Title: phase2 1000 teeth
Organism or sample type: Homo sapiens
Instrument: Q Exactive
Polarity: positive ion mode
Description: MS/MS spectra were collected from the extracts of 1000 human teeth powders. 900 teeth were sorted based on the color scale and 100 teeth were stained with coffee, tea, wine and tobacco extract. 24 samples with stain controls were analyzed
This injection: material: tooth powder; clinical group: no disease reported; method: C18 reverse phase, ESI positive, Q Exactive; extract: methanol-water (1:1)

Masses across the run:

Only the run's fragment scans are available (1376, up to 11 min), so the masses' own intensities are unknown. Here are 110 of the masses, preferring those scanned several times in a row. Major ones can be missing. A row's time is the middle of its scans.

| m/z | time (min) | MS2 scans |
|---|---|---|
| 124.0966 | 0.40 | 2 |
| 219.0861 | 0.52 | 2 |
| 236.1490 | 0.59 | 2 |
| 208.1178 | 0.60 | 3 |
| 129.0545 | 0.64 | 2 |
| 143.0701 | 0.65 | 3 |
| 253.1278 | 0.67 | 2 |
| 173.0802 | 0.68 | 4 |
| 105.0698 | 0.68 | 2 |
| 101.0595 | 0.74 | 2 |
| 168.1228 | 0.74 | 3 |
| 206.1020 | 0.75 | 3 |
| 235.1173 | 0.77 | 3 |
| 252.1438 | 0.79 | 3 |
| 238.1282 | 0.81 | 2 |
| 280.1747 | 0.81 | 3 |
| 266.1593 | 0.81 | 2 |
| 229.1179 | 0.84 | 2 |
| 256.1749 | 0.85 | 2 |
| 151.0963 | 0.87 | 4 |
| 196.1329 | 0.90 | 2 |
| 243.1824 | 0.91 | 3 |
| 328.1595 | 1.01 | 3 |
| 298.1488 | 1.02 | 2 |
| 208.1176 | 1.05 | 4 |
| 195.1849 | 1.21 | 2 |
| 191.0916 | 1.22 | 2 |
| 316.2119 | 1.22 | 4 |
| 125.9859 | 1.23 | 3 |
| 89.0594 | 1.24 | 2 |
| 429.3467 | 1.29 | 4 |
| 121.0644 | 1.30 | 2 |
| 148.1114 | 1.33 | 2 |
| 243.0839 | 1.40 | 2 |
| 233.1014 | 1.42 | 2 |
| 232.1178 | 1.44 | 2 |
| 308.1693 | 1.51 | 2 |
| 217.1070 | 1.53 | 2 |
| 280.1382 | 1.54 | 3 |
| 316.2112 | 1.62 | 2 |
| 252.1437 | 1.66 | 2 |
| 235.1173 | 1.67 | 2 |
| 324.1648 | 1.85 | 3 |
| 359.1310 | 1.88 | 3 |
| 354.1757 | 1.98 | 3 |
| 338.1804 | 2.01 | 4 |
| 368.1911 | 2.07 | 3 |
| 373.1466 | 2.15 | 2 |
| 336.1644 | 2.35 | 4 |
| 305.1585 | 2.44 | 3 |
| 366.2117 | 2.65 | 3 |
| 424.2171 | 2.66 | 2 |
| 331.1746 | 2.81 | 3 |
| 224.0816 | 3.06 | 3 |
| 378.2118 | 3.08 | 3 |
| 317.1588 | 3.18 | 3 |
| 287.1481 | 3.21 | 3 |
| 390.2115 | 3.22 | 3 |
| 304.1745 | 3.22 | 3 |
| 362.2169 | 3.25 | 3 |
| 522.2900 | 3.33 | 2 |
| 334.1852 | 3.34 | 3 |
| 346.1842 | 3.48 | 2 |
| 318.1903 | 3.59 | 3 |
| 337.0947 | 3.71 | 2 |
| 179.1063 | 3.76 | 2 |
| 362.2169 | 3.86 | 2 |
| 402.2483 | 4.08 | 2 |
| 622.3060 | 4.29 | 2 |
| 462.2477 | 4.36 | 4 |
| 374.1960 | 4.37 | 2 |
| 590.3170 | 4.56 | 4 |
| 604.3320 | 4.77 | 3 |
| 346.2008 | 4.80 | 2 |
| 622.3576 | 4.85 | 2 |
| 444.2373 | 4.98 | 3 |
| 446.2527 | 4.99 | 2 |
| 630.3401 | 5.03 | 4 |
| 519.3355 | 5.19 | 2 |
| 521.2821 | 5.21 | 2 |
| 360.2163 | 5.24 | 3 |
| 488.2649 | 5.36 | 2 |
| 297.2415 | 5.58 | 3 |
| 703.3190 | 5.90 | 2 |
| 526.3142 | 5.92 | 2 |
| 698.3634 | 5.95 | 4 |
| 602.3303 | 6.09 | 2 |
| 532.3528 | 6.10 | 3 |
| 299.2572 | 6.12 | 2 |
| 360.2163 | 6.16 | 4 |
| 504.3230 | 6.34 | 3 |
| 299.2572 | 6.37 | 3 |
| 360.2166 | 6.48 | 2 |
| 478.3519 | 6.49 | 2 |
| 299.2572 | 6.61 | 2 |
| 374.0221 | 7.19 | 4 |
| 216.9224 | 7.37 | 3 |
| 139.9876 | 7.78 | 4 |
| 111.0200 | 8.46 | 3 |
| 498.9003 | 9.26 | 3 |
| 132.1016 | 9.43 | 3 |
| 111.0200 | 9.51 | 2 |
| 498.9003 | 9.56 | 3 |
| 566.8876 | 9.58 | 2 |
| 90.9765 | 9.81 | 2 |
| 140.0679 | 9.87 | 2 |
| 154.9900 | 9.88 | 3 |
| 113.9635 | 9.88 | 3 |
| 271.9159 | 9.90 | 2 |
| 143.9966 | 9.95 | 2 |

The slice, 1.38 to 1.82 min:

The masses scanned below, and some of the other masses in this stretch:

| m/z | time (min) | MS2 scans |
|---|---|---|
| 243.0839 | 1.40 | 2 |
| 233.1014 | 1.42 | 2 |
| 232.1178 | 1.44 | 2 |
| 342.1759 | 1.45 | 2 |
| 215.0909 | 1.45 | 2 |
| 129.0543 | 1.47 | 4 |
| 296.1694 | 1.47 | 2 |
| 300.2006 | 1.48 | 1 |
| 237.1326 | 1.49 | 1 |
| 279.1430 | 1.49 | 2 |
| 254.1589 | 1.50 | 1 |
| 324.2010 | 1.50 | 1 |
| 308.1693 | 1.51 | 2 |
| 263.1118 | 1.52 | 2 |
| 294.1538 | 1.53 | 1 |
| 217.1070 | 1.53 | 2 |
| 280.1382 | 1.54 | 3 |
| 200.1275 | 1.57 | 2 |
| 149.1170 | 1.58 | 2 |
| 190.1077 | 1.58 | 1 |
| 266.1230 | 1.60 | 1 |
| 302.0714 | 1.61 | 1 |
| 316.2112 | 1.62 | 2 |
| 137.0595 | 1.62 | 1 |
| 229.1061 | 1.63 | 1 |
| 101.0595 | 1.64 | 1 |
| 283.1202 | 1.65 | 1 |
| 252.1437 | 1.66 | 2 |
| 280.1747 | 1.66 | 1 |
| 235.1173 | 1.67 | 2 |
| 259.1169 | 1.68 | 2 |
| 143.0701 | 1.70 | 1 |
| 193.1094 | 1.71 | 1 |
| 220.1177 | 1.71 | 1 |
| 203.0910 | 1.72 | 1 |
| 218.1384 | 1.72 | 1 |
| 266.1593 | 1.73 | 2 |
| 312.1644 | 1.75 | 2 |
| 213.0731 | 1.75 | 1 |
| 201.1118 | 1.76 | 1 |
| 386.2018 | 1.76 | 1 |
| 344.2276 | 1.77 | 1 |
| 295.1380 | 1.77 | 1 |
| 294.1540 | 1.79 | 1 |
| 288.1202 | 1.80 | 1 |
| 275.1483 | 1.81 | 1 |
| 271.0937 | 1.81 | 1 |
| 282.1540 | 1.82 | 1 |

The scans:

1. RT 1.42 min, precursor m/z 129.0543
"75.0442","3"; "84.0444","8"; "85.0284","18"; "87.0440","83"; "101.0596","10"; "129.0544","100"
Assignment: Ion formula C6H9O3+; adduct and structure open. Estimated probability 0.99.
Fragment ions: 75.0442: C3H7O2+ (loss of C3H2O); 85.0284: C4H5O2+ (loss of C2H4O); 87.0440: C4H7O2+ (loss of C2H2O); 101.0596: C5H9O2+ (loss of CO); 129.0544: precursor

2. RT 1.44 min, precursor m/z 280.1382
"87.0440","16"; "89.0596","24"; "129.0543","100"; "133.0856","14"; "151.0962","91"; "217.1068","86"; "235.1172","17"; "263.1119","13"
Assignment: Tentative composition C11H22NO7+. Estimated probability 0.88.
Fragment ions: 87.0440: C4H7O2+; 89.0596: C4H9O2+; 129.0543: C6H9O3+; 133.0856: C6H13O3+; 151.0962: C6H15O4+; 217.1068: C10H17O5+ (loss of CH5NO2); 235.1172: C10H19O6+ (loss of CH3NO); 263.1119: C11H19O7+ (loss of NH3)

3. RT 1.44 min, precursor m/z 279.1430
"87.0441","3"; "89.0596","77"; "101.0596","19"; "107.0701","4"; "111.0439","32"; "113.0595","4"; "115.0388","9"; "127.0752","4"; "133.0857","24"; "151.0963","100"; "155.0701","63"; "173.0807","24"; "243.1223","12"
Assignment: Ion C12H23O7+, likely [M+H]+ of C12H22O7; structure open. Estimated probability 0.96.
Fragment ions: 89.0596: C4H9O2+; 101.0596: C5H9O2+; 111.0439: C6H7O2+; 115.0388: C5H7O3+; 127.0752: C7H11O2+; 133.0857: C6H13O3+; 151.0963: C6H15O4+; 173.0807: C8H13O4+; 243.1223: C12H19O5+ (loss of 2 H2O)

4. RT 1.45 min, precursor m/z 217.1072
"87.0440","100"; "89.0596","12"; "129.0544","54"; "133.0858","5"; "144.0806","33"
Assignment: Tentatively Lactone G (AA-DEG), O=C1CCCCC(=O)OCCOCCO1 (C10H16O5, [M+H]+). This scan alone may not settle the call. Estimated probability 0.50.
Ranked candidates for C10H16O5 [M+H]+: Lactone G (AA-DEG), O=C1CCCCC(=O)OCCOCCO1: 0.50; none of these: 0.50
Fragment ions: 87.0440: C4H7O2+; 89.0596: C4H9O2+; 129.0544: C6H9O3+ (loss of C4H8O2); 133.0858: C6H13O3+ (loss of C4H4O2)

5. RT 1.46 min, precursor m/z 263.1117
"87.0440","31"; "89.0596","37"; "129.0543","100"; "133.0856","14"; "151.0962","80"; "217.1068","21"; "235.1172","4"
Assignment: Ion formula C11H19O7+; adduct and structure open. Estimated probability 0.95.
Ranked candidates for C11H18O7 [M+H]+: O=C1CCC(O)C(=O)OCCOCCOCCO1 (in silico): 0.08; CC(=COCCOCCOCCO)C(=O)OC=O: 0.04; 1,4,7,10,13-pentaoxacyclohexadecane-14,16-dione, O=C1CC(=O)OCCOCCOCCOCCO1: 0.03; none of these: 0.85
Fragment ions: 87.0440: C4H7O2+; 89.0596: C4H9O2+; 129.0543: C6H9O3+; 133.0856: C6H13O3+; 151.0962: C6H15O4+; 217.1068: C10H17O5+ (loss of CH2O2); 235.1172: C10H19O6+ (loss of CO)

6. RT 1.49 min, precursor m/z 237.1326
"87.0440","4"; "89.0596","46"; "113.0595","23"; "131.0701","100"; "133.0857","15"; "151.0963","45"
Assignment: Ion C10H21O6+, likely [M+H]+ of C10H20O6; structure open. Estimated probability 0.99.
Ranked candidates for C10H20O6 [M+H]+: CC(O)CC(=O)OCCOCCOCCO (in silico): 0.08; O=C(CCCO)OCCOCCOCCO (in silico): 0.07; none of these: 0.85
Fragment ions: 89.0596: C4H9O2+; 113.0595: C6H9O2+; 131.0701: C6H11O3+; 133.0857: C6H13O3+; 151.0963: C6H15O4+ (loss of C4H6O2)

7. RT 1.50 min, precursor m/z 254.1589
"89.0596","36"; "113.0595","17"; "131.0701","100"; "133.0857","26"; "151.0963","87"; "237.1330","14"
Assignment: Elutes with scan 6, and the two masses fit one molecule, C10H20O6, as [M+H]+ there and [M+NH4]+ here. That would make the ion C10H24NO6+.
Fragment ions: 89.0596: C4H9O2+; 113.0595: C6H9O2+; 131.0701: C6H11O3+; 133.0857: C6H13O3+; 151.0963: C6H15O4+; 237.1330: C10H21O6+ (loss of NH3)

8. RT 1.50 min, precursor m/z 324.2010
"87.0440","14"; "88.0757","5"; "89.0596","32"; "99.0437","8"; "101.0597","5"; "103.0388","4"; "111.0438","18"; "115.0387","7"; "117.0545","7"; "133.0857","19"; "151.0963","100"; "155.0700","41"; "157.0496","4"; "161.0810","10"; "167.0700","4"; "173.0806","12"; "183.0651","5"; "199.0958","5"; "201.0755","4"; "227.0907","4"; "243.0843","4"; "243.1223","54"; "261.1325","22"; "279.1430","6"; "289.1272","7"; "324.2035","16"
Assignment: Ion C14H30NO7+, likely [M+NH4]+ of C14H26O7; structure open. Estimated probability 0.77.
Fragment ions: 87.0440: C4H7O2+; 89.0596: C4H9O2+; 99.0437: C5H7O2+; 101.0597: C5H9O2+; 103.0388: C4H7O3+; 111.0438: C6H7O2+; 115.0387: C5H7O3+; 117.0545: C5H9O3+; 133.0857: C6H13O3+; 151.0963: C6H15O4+; 155.0700: C8H11O3+; 157.0496: C7H9O4+; 161.0810: C7H13O4+; 167.0700: C9H11O3+; 173.0806: C8H13O4+; 243.1223: C12H19O5+; 261.1325: C12H21O6+; 279.1430: C12H23O7+ (loss of C2H7N); 324.2035: precursor

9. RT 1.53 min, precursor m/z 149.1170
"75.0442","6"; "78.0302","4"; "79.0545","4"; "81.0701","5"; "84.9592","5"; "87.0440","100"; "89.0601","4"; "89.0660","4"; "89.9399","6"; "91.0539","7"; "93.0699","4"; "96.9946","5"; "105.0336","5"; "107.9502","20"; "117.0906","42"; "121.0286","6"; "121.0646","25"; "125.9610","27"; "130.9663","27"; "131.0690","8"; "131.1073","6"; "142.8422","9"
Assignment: Formula candidates: C7H17O3+ 0.63. The first would be C7H16O3 as [M+H]+. Assuming C7H17O3+: fragments: 131.1073 C7H15O2+, 117.0906 C6H13O2+, 87.0440 C4H7O2+, 81.0701 C6H9+, 79.0545 C6H7+, 75.0442 C3H7O2+. Losses from the precursor: CH4O to 117.0906.

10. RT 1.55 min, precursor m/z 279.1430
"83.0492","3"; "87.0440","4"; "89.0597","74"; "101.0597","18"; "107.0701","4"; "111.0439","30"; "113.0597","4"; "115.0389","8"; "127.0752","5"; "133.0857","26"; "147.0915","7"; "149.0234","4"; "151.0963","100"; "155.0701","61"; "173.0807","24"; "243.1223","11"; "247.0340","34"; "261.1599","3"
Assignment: Ion C12H23O7+, likely [M+H]+ of C12H22O7; structure open. Estimated probability 0.96.
Fragment ions: 87.0440: C4H7O2+; 89.0597: C4H9O2+; 101.0597: C5H9O2+; 107.0701: C4H11O3+; 111.0439: C6H7O2+; 115.0389: C5H7O3+; 127.0752: C7H11O2+; 133.0857: C6H13O3+; 151.0963: C6H15O4+; 173.0807: C8H13O4+; 243.1223: C12H19O5+ (loss of 2 H2O)

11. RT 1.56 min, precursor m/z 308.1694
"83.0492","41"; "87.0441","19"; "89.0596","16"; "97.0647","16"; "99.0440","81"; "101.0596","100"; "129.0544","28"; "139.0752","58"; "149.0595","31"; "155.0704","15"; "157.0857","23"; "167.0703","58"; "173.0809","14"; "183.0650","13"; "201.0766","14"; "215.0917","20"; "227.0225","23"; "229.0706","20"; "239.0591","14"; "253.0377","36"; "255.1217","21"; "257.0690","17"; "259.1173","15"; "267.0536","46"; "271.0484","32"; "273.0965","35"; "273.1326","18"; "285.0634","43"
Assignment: Tentative composition C13H26NO7+. Estimated probability 0.79.
Fragment ions: 83.0492: C5H7O+; 87.0441: C4H7O2+; 89.0596: C4H9O2+; 97.0647: C6H9O+; 99.0440: C5H7O2+; 101.0596: C5H9O2+; 129.0544: C6H9O3+; 139.0752: C8H11O2+; 149.0595: C9H9O2+; 155.0704: C8H11O3+; 157.0857: C8H13O3+; 167.0703: C9H11O3+; 173.0809: C8H13O4+; 215.0917: C10H15O5+; 255.1217: C13H19O5+ (loss of 2 H2O + NH3); 259.1173: C12H19O6+; 273.1326: C13H21O6+ (loss of H2O + NH3)

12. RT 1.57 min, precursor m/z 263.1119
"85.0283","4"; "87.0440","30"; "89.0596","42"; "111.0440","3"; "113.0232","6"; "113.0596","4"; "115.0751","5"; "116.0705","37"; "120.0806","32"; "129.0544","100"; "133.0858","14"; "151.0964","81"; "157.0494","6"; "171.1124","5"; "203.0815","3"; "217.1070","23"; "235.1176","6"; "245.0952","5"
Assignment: Losses from the precursor: CH2O2 to 217.1070. By mass alone: 157.0494 C7H9O4+, 151.0964 C6H15O4+, 133.0858 C6H13O3+, 129.0544 C6H9O3+, 120.0806 C8H10N+, 116.0705 C5H10NO2+, 115.0751 C6H11O2+, 113.0232 C5H5O3+, 89.0596 C4H9O2+, 87.0440 C4H7O2+. Commonly read as 120.0806 (phenylalanine immonium), 89.0596 (polyethylene glycol unit), though other structures fit.

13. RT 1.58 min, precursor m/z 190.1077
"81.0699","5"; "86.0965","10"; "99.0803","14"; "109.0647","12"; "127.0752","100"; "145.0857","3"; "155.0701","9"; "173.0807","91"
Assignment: Ion C8H16NO4+, likely [M+NH4]+ of C8H12O4; structure open. Estimated probability 0.95.
Fragment ions: 81.0699: C6H9+; 99.0803: C6H11O+ (loss of C2H5NO3); 109.0647: C7H9O+; 127.0752: C7H11O2+ (loss of CH5NO2); 155.0701: C8H11O3+ (loss of H2O + NH3); 173.0807: C8H13O4+ (loss of NH3)

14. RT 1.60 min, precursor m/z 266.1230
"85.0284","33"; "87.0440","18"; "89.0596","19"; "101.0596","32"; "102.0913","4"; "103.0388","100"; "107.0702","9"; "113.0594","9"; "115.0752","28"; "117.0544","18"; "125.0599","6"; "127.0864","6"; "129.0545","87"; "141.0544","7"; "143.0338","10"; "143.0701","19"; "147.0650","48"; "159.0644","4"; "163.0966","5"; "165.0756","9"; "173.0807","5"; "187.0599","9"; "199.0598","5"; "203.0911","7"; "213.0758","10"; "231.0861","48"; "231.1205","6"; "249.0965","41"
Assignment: Ion formula C10H20NO7+; adduct and structure open. Estimated probability 0.99.
Fragment ions: 85.0284: C4H5O2+; 87.0440: C4H7O2+; 89.0596: C4H9O2+; 101.0596: C5H9O2+; 103.0388: C4H7O3+; 107.0702: C4H11O3+; 113.0594: C6H9O2+; 115.0752: C6H11O2+; 117.0544: C5H9O3+; 125.0599: C7H9O2+; 129.0545: C6H9O3+; 141.0544: C7H9O3+; 143.0338: C6H7O4+; 143.0701: C7H11O3+; 147.0650: C6H11O4+; 159.0644: C7H11O4+; 163.0966: C7H15O4+; 165.0756: C6H13O5+; 173.0807: C8H13O4+ (loss of C2H7NO3); 187.0599: C8H11O5+; 199.0598: C9H11O5+; 203.0911: C9H15O5+ (loss of CH5NO2); 213.0758: C10H13O5+ (loss of 2 H2O + NH3); 231.0861: C10H15O6+ (loss of H2O + NH3); 249.0965: C10H17O7+ (loss of NH3)

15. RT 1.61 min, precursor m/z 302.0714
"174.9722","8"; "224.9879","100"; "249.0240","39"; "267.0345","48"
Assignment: Formula candidates: C12H17ClN3O2S+ 0.23. Losses from the precursor: H2O + NH3 to 267.0345.

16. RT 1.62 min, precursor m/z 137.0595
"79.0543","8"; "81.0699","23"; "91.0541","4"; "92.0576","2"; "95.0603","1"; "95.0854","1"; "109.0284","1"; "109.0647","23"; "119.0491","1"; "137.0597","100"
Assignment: Ion formula C8H9O2+; adduct and structure open. Estimated probability 1.00.
Fragment ions: 79.0543: C6H7+ (loss of C2H2O2); 81.0699: C6H9+ (loss of C2O2); 91.0541: C7H7+ (loss of CH2O2); 109.0647: C7H9O+ (loss of CO); 119.0491: C8H7O+ (loss of H2O); 137.0597: precursor

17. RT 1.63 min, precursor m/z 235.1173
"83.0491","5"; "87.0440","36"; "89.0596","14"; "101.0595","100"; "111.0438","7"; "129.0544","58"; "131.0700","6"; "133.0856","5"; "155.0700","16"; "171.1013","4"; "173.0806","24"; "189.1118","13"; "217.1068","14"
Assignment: Ion formula C10H19O6+; adduct and structure open. Estimated probability 1.00.
Fragment ions: 83.0491: C5H7O+; 87.0440: C4H7O2+; 89.0596: C4H9O2+; 101.0595: C5H9O2+; 111.0438: C6H7O2+; 129.0544: C6H9O3+; 131.0700: C6H11O3+; 133.0856: C6H13O3+; 155.0700: C8H11O3+; 171.1013: C9H15O3+ (loss of CH2O2 + H2O); 173.0806: C8H13O4+ (loss of C2H6O2); 189.1118: C9H17O4+ (loss of CH2O2); 217.1068: C10H17O5+ (loss of H2O)

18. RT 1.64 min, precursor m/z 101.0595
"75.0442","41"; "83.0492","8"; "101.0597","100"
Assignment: Tentative composition C5H9O2+. Possibly formed in the source. Estimated probability 0.88.
Fragment ions: 75.0442: C3H7O2+ (loss of C2H2); 83.0492: C5H7O+ (loss of H2O); 101.0597: precursor

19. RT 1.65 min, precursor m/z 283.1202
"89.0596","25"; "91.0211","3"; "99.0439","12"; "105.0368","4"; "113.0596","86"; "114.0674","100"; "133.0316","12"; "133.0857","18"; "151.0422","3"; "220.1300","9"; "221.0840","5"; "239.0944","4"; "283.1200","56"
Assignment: Formula candidates: C11H23O6S+ 0.83. The first would be C11H22O6S as [M+H]+. Assuming C11H23O6S+: fragment formulas: 239.0944 C9H19O5S+, 221.0840 C9H17O4S+, 133.0857 C6H13O3+, 133.0316 C5H9O2S+, 113.0596 C6H9O2+, 99.0439 C5H7O2+, 89.0596 C4H9O2+.

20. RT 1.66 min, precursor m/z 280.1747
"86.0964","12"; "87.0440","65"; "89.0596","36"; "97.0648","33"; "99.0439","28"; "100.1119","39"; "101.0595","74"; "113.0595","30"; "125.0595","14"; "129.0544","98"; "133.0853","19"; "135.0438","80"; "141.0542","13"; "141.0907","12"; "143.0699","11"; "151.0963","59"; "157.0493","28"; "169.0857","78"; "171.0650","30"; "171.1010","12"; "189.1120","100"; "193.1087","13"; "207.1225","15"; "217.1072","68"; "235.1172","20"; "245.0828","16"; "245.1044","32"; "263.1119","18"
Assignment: Tentative composition C12H26NO6+. Estimated probability 0.69.
Fragment ions: 86.0964: C5H12N+; 87.0440: C4H7O2+; 89.0596: C4H9O2+; 97.0648: C6H9O+; 99.0439: C5H7O2+; 100.1119: C6H14N+; 101.0595: C5H9O2+; 113.0595: C6H9O2+; 125.0595: C7H9O2+; 129.0544: C6H9O3+; 133.0853: C6H13O3+; 135.0438: C8H7O2+; 141.0542: C7H9O3+; 141.0907: C8H13O2+; 143.0699: C7H11O3+; 151.0963: C6H15O4+; 169.0857: C9H13O3+; 171.1010: C9H15O3+; 189.1120: C9H17O4+ (loss of C3H9NO2); 193.1087: C11H15NO2+•; 207.1225: C9H19O5+ (loss of C3H7NO); 217.1072: C10H17O5+; 235.1172: C10H19O6+ (loss of C2H7N)

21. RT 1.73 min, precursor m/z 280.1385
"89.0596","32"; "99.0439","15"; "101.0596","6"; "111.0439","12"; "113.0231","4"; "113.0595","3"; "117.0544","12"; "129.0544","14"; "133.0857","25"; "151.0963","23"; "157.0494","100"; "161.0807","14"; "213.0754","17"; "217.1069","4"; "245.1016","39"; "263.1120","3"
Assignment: Tentative composition C11H22NO7+. Estimated probability 0.51.
Fragment ions: 89.0596: C4H9O2+; 99.0439: C5H7O2+; 101.0596: C5H9O2+; 111.0439: C6H7O2+; 117.0544: C5H9O3+; 129.0544: C6H9O3+; 133.0857: C6H13O3+; 151.0963: C6H15O4+; 161.0807: C7H13O4+; 213.0754: C10H13O5+; 245.1016: C11H17O6+ (loss of H2O + NH3)

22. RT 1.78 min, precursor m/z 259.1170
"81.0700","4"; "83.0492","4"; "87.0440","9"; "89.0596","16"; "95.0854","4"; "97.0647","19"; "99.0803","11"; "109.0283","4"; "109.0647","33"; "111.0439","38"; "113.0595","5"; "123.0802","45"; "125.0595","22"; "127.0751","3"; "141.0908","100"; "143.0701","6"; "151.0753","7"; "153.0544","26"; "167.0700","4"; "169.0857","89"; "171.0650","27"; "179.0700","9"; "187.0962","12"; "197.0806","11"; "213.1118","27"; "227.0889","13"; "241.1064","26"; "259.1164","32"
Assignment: Ion formula C12H19O6+; adduct and structure open. Estimated probability 0.98.
Fragment ions: 83.0492: C5H7O+; 87.0440: C4H7O2+; 89.0596: C4H9O2+; 95.0854: C7H11+; 97.0647: C6H9O+; 99.0803: C6H11O+; 109.0647: C7H9O+; 111.0439: C6H7O2+; 113.0595: C6H9O2+; 123.0802: C8H11O+; 125.0595: C7H9O2+; 141.0908: C8H13O2+; 143.0701: C7H11O3+; 151.0753: C9H11O2+; 153.0544: C8H9O3+; 167.0700: C9H11O3+ (loss of C3H8O3); 169.0857: C9H13O3+ (loss of C3H6O3); 171.0650: C8H11O4+ (loss of C4H8O2); 179.0700: C10H11O3+; 187.0962: C9H15O4+ (loss of C3H4O2); 197.0806: C10H13O4+ (loss of C2H6O2); 213.1118: C11H17O4+ (loss of CH2O2); 241.1064: C12H17O5+ (loss of H2O); 259.1164: precursor

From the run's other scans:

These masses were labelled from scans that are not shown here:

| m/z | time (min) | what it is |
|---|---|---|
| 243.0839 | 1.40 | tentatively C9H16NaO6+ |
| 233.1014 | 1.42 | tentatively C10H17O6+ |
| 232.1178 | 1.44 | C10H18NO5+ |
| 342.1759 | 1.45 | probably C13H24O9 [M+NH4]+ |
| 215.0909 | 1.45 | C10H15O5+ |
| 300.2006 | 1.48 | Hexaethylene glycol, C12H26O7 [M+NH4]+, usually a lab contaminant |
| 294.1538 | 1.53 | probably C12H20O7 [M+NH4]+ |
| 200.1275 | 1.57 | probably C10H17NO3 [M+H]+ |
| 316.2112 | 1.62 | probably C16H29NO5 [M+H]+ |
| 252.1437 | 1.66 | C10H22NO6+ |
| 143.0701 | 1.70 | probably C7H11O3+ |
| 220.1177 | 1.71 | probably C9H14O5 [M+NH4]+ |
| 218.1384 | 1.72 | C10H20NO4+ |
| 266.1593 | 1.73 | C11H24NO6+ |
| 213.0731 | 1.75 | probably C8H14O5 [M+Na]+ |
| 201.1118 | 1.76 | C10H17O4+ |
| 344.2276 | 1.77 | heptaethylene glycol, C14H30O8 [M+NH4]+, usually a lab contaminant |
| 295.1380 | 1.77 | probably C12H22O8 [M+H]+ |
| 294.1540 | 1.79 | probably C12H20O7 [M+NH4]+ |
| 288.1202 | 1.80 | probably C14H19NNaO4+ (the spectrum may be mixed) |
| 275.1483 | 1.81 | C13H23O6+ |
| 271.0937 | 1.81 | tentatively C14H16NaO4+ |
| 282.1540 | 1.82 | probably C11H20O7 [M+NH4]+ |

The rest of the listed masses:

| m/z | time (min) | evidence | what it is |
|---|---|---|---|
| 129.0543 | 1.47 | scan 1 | C6H9O3+ |
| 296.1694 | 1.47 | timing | probably [M+NH4]+ of the molecule that gives 279.1430 (C12H22O7) |
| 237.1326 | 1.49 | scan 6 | probably C10H20O6 [M+H]+ |
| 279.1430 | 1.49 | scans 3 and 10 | probably C12H22O7 [M+H]+ |
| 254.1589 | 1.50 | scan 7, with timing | probably [M+NH4]+ of the molecule that gives 237.1326 (C10H20O6) |
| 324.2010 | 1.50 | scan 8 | probably C14H26O7 [M+NH4]+ |
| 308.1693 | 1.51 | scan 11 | tentatively C13H26NO7+ |
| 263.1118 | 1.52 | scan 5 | C11H19O7+ |
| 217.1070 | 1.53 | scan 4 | tentatively Lactone G (AA-DEG), C10H16O5 [M+H]+, usually a lab contaminant |
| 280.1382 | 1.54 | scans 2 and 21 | tentatively C11H22NO7+ |
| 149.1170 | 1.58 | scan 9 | no label |
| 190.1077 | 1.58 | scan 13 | probably C8H12O4 [M+NH4]+ |
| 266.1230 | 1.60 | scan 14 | C10H20NO7+ |
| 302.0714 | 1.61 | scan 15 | no label |
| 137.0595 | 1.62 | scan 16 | C8H9O2+ |
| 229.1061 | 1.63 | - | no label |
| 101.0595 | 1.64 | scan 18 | tentatively C5H9O2+ |
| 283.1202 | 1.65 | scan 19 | no label |
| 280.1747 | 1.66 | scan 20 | tentatively C12H26NO6+ |
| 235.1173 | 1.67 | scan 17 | C10H19O6+ |
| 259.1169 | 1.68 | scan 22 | C12H19O6+ |
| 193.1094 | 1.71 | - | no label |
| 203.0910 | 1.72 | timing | probably [M+H]+ of the molecule that gives 220.1177 (C9H14O5) |
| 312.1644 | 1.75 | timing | probably [M+NH4]+ of the molecule that gives 295.1380 (C12H22O8) |
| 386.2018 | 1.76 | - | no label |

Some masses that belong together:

- At 1.49 min, 2 masses probably come from one molecule, C10H20O6: 237.1326 [M+H]+ and 254.1589 [M+NH4]+.
- At 1.49 min, 2 masses probably come from one molecule, C12H22O7: 279.1430 [M+H]+ and 296.1694 [M+NH4]+.
- At 1.71 min, 2 masses probably come from one molecule, C9H14O5: 220.1177 [M+NH4]+ and 203.0910 [M+H]+.
- At 1.77 min, 2 masses probably come from one molecule, C12H22O8: 295.1380 [M+H]+ and 312.1644 [M+NH4]+.